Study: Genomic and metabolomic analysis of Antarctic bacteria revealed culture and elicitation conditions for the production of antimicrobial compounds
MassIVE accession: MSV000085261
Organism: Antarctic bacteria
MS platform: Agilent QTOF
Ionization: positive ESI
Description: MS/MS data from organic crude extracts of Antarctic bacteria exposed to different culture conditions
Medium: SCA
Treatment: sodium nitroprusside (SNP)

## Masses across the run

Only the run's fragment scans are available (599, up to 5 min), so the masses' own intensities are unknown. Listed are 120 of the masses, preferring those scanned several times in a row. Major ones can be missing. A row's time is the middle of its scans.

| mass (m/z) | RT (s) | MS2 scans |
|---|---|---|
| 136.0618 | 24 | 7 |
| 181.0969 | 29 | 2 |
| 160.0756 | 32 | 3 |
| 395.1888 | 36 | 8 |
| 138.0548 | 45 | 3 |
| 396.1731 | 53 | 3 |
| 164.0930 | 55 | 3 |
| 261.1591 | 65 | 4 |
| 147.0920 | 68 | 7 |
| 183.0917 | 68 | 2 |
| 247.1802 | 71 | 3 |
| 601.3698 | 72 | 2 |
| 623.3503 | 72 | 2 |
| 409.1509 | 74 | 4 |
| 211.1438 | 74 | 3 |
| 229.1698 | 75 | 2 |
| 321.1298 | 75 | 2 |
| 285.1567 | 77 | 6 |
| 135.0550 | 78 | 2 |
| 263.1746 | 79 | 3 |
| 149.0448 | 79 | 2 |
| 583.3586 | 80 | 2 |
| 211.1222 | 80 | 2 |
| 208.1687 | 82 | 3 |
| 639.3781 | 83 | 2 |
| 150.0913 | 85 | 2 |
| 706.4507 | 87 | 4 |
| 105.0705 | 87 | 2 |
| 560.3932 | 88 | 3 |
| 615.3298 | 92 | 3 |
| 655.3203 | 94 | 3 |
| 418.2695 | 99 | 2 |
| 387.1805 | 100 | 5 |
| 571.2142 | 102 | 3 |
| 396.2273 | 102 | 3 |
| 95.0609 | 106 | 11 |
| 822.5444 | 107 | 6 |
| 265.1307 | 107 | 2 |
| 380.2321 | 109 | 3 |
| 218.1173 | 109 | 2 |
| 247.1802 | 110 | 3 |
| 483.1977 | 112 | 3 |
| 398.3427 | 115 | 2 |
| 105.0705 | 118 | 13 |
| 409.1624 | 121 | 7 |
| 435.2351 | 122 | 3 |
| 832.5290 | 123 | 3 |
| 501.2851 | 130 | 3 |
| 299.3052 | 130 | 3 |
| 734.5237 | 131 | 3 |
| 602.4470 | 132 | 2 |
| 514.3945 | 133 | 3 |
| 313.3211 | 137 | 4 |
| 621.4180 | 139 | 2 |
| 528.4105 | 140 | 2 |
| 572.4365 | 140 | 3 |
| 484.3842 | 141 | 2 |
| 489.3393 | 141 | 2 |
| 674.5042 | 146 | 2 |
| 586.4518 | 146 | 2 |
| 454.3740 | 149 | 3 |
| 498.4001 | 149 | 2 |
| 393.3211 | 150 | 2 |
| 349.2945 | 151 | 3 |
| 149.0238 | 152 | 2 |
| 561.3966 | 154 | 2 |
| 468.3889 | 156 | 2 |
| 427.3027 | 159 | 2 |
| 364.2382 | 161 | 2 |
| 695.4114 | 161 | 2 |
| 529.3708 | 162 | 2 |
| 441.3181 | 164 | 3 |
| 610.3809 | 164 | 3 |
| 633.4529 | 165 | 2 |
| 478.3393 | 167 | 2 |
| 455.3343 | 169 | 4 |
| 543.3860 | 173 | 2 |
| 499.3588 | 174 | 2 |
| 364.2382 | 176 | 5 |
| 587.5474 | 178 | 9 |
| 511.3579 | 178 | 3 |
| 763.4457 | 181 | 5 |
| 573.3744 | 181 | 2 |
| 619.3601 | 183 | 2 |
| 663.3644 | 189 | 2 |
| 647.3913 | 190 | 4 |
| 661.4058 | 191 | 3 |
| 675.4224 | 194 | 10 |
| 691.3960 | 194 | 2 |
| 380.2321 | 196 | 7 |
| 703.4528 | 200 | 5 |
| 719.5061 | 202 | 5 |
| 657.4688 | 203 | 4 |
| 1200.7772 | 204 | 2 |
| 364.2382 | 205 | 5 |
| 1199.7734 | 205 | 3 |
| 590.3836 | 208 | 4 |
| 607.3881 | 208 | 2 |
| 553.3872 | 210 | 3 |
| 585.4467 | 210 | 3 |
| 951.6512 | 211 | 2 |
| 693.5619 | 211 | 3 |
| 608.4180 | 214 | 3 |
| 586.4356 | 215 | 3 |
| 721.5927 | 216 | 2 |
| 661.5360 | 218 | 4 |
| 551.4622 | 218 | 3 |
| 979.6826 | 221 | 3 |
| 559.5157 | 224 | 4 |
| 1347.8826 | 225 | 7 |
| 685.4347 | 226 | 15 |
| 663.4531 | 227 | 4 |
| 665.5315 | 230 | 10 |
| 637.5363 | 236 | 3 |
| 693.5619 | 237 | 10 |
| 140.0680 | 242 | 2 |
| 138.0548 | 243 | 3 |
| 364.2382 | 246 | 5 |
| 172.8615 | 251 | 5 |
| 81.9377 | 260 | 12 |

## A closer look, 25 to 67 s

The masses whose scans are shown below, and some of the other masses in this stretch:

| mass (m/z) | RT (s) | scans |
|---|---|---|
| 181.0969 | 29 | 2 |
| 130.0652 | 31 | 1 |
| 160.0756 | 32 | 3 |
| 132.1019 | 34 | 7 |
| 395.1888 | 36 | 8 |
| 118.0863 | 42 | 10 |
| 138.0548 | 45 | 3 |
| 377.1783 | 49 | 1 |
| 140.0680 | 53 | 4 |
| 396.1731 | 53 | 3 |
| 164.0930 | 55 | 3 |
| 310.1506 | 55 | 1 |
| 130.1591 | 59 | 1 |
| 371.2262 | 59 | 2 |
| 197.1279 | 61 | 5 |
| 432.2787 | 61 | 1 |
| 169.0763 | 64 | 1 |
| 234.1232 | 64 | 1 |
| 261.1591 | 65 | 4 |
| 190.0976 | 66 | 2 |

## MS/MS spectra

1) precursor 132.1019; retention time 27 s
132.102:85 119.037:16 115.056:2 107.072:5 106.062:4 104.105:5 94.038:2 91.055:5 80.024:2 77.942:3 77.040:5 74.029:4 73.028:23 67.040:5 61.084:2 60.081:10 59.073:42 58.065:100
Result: The ion is C6H14NO2+.
Chance of each structure for C6H13NO2 [M+H]+:
  0.43 Beta-alanine betaine, C[N+](C)(C)CCC(=O)[O-]
  0.57 none of these
Peak formulas, by exact mass:
  132.102 precursor
  104.105 C5H14NO+ loss of CO
  73.028 C3H5O2+ loss of C3H9N
  60.081 C3H10N+ loss of C3H4O2
  58.065 C3H8N+ loss of C3H6O2

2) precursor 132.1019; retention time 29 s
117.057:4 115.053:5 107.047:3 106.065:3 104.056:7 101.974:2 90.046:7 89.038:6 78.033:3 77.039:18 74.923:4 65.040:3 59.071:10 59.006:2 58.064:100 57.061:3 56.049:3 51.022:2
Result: The ion is C6H14NO2+. This scan alone may not settle the call.
Peak formulas, by exact mass:
  58.064 C3H8N+ loss of C3H6O2

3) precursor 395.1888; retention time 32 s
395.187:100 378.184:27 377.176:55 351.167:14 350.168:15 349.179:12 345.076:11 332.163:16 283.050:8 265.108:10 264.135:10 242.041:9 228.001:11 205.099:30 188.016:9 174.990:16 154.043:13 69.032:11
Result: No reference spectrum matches. No formula scored well. Neutral losses: H2O to 377.176, CH3NO to 350.168.

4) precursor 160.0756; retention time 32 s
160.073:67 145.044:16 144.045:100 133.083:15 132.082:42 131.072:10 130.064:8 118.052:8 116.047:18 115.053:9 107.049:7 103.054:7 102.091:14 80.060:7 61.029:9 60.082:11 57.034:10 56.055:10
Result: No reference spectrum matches. Ranked ion formulas (unconfirmed): C10H10NO+, score 0.94. Under C10H10NO+: peaks explained: 144.045 C9H6NO+, 132.082 C9H10N+, 130.064 C9H8N+, 115.053 C9H7+, 107.049 C7H7O+, 103.054 C8H7+, 57.034 C3H5O+. Neutral losses: CO to 132.082.

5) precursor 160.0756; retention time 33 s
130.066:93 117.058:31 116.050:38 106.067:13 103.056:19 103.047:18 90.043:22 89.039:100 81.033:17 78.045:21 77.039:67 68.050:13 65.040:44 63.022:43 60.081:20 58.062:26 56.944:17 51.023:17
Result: The ion is C10H10NO+.
Peak formulas, by exact mass:
  130.066 C9H8N+ loss of CH2O
  116.050 C8H6N+ loss of C2H4O
  89.039 C7H5+ loss of C3H5NO
  81.033 C5H5O+ loss of C5H5N
  77.039 C6H5+ loss of C4H5NO
  68.050 C4H6N+ loss of C6H4O
  65.040 C5H5+ loss of C5H5NO
  63.022 C5H3+ loss of C5H7NO
  51.023 C4H3+

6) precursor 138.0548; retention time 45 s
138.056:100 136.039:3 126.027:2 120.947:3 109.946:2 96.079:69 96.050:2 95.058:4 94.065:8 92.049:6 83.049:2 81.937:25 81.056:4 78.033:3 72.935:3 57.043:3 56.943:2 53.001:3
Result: The ion is C7H8NO2+. This scan alone may not settle the call.

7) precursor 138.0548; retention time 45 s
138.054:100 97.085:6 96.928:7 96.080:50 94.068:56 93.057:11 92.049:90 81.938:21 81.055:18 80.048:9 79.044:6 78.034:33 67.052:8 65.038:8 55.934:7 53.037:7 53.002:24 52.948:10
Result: The ion is C7H8NO2+. Likely class: Pyridines and derivatives.
Peak formulas, by exact mass:
  138.054 precursor
  92.049 C6H6N+ loss of CH2O2
  80.048 C5H6N+ loss of C2H2O2
  78.034 C5H4N+ loss of C2H4O2
  67.052 C5H7+ loss of C2HNO2
  65.038 C5H5+ loss of C2H3NO2
  53.037 C4H5+ loss of C3H3NO2
  53.002 C3HO+ loss of C4H7NO

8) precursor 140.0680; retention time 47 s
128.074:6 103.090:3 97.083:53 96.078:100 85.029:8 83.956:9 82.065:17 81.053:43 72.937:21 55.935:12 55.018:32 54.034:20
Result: Ion formula probably C5H11NNaO2+. This scan alone may not settle the call.
Peak formulas, by exact mass:
  96.078 C4H11NNa+ loss of CO2
  85.029 C4H5O2+
  82.065 C5H8N+
  55.018 C3H3O+
  54.034 C3H4N+

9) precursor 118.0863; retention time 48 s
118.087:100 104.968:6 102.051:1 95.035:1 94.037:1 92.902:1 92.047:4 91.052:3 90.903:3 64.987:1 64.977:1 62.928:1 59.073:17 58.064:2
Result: The ion is C5H12NO2+. Likely class: Carboxylic acids and derivatives.
Peak formulas, by exact mass:
  118.087 precursor
  58.064 C3H8N+ loss of C2H4O2

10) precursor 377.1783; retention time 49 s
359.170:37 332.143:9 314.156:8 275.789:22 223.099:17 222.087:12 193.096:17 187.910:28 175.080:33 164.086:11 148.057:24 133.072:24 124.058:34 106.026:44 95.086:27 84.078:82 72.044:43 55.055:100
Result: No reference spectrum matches. No formula scored well. Neutral losses: H2O to 359.170. Fragments with one fitting formula: 95.086 C7H11+, 72.044 C3H6NO+, 55.055 C4H7+.

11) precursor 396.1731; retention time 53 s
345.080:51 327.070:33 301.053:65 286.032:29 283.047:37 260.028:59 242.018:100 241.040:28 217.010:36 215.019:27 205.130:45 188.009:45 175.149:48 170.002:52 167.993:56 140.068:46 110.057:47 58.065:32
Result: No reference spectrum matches. No formula scored well. Fragments with one fitting formula: 58.065 C3H8N+.

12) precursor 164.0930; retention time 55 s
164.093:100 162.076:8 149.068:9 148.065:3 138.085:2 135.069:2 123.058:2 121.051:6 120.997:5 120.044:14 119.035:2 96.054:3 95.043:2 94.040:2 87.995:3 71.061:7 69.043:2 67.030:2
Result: Level 3: C7H9N5 | [M+H]+ | 6-dimethylaminopurine or isomer | CN(C)c1ncnc2[nH]cnc12. Belongs to Organoheterocyclic compounds / Imidazopyrimidines.
Peak formulas, by exact mass:
  164.093 precursor
  121.051 C5H5N4+ loss of C2H5N
  96.054 C4H6N3+ loss of C3H4N2
  94.040 C4H4N3+ loss of C3H6N2
  71.061 C3H7N2+ loss of C4H3N3

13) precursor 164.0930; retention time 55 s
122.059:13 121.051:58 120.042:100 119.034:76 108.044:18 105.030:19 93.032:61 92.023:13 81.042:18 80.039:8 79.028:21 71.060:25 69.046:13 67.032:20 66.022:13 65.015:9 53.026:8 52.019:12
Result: Tentative: 6-dimethylaminopurine (C7H9N5, [M+H]+), N(C)(C)c1ncnc2[nH]cnc12, or a close isomer.
Peak formulas, by exact mass:
  121.051 C5H5N4+ loss of C2H5N
  119.034 C5H3N4+ loss of C2H7N
  92.023 C4H2N3+ loss of C3H8N2
  79.028 C4H3N2+ loss of C3H7N3
  71.060 C3H7N2+ loss of C4H3N3
  69.046 C3H5N2+ loss of C4H5N3
  52.019 C3H2N+

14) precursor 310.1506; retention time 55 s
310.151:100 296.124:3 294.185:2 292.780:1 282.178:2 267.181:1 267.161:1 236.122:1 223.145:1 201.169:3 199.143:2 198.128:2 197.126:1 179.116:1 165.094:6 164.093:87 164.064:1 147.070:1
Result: Ion formula probably C13H20N5O4+. This scan alone may not settle the call.
Peak formulas, by exact mass:
  310.151 precursor
  164.093 C7H10N5+

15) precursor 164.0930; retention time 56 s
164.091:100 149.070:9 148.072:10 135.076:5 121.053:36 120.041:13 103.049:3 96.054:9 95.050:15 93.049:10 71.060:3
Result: The ion is C7H10N5+.

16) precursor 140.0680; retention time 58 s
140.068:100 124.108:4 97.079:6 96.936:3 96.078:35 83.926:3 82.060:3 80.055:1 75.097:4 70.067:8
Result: C5H11NNaO2+; most likely C5H11NO2 as [M+Na]+. No structure assigned. This scan alone may not settle the call.
Peak formulas, by exact mass:
  140.068 precursor
  96.078 C4H11NNa+ loss of CO2

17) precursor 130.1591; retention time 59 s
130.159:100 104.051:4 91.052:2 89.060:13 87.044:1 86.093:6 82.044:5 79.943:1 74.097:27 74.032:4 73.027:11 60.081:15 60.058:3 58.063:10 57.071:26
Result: The ion is C8H20N+. Likely class: Organonitrogen compounds.
Peak formulas, by exact mass:
  130.159 precursor
  74.097 C4H12N+ loss of C4H8
  60.081 C3H10N+ loss of C5H10
  57.071 C4H9+ loss of C4H11N

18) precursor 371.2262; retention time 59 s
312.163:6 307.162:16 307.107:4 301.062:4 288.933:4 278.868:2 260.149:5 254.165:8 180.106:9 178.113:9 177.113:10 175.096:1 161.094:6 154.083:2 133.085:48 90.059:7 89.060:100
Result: [M+H]+ of C16H34O9, probably Octaethylene glycol, OCCOCCOCCOCCOCCOCCOCCOCCO. Likely class: Organooxygen compounds. This scan alone may not settle the call.
Chance of each structure for C16H34O9 [M+H]+:
  0.83 Octaethylene glycol, OCCOCCOCCOCCOCCOCCOCCOCCO
  0.17 none of these
Peak formulas, by exact mass:
  177.113 C8H17O4+ (*CCOCCOCCOCCO)
  161.094 C11H13O+
  133.085 C6H13O3+ (*CCOCCOCCO)
  89.060 C4H9O2+ (*CCOCCO)

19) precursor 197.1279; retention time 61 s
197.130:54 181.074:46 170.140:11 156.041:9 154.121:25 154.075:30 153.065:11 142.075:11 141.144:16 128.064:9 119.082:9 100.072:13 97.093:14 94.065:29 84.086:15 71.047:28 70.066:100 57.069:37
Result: Ion formula probably C10H17N2O2+.
Peak formulas, by exact mass:
  197.130 precursor
  154.121 C9H16NO+ loss of HNCO
  153.065 C7H9N2O2+ loss of C3H8
  119.082 C4H11N2O2+ loss of C6H6
  94.065 C6H8N+
  70.066 C4H8N+
  57.069 C4H9+

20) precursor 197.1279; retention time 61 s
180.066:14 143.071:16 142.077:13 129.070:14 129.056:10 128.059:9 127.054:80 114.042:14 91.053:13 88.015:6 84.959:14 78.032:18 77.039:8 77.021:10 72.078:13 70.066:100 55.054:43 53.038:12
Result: Ion formula probably C10H17N2O2+.
Chance of each structure for C10H16N2O2 [M+H]+:
  0.07 2-butyl-6-methyl-4,6-diazaspiro[2.4]heptane-5,7-dione, CCCCC1CC12NC(=O)N(C)C2=O
  0.07 CC(C)CC1CC12NC(=O)N(C)C2=O
  0.86 none of these
Peak formulas, by exact mass:
  91.053 C7H7+
  78.032 C5H4N+
  77.039 C6H5+
  70.066 C4H8N+
  55.054 C4H7+
  53.038 C4H5+

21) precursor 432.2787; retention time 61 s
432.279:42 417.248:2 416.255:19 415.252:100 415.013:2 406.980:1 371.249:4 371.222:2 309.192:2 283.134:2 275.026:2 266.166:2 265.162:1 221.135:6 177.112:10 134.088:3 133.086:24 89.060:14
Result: [M+NH4]+ of C18H38O10, probably Nonaethylene glycol, OCCOCCOCCOCCOCCOCCOCCOCCOCCO. Likely class: Organooxygen compounds.
Chance of each structure for C18H38O10 [M+NH4]+:
  0.87 Nonaethylene glycol, OCCOCCOCCOCCOCCOCCOCCOCCOCCO
  0.13 none of these
Peak formulas, by exact mass:
  432.279 precursor
  415.252 C18H39O10+ loss of NH3
  177.112 C8H17O4+ (*CCOCCOCCOCCO)
  133.086 C6H13O3+ (*CCOCCOCCO)
  89.060 C4H9O2+ (*CCOCCO)

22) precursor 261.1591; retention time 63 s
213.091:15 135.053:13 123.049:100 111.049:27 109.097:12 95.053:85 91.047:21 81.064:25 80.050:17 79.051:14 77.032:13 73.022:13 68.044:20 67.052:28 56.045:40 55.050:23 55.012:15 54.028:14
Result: Ion formula probably C15H21N2O2+. Much of the strong signal is not assigned to this ion.

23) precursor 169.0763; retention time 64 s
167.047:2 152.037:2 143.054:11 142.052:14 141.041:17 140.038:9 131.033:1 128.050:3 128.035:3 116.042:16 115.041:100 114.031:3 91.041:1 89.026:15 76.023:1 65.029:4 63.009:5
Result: C11H9N2+; most likely C11H8N2 as [M+H]+. No structure assigned.
Chance of each structure for C11H8N2 [M+H]+:
  0.38 Norharman, c1ccc2c(c1)[nH]c1cnccc12
  0.05 5-Carboline, c1ccc2c(c1)[nH]c1ccncc12
  0.04 Carboline, c1ccc2c(c1)[nH]c1ncccc12
  0.03 N#CC1C2=CC=NC2=CC2=CCC21
  0.50 none of these

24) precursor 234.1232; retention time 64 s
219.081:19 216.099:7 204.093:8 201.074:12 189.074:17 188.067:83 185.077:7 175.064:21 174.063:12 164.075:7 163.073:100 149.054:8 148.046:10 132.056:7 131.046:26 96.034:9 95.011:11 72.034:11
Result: Ion formula probably C12H16N3O2+.

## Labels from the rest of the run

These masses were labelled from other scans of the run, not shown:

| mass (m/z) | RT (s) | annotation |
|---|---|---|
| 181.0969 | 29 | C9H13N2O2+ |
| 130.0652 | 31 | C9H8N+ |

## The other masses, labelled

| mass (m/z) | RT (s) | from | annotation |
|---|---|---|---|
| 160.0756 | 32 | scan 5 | C10H10NO+ |
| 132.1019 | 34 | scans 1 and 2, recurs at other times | C6H14NO2+ (perhaps background, or a peak's tail) |
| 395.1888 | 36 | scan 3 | unassigned |
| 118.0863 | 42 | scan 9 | C5H12NO2+ |
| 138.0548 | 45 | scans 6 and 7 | probably C7H8NO2+ |
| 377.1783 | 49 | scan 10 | unassigned |
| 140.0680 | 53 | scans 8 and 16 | probably C5H11NO2 [M+Na]+ |
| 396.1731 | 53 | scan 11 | unassigned |
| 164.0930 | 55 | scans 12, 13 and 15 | tentatively 6-dimethylaminopurine or an isomer, C7H9N5 [M+H]+ |
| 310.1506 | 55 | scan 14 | tentatively C13H20N5O4+ |
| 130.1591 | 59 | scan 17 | C8H20N+ |
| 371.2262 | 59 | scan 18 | likely Octaethylene glycol, C16H34O9 [M+H]+, usually a lab contaminant |
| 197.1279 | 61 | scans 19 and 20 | tentatively C10H17N2O2+ |
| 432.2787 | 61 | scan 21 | likely Nonaethylene glycol, C18H38O10 [M+NH4]+, usually a lab contaminant |
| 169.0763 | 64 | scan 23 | probably C11H8N2 [M+H]+ |
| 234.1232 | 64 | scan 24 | tentatively C12H16N3O2+ |
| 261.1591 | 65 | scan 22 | tentatively C15H21N2O2+ (the spectrum may be mixed) |
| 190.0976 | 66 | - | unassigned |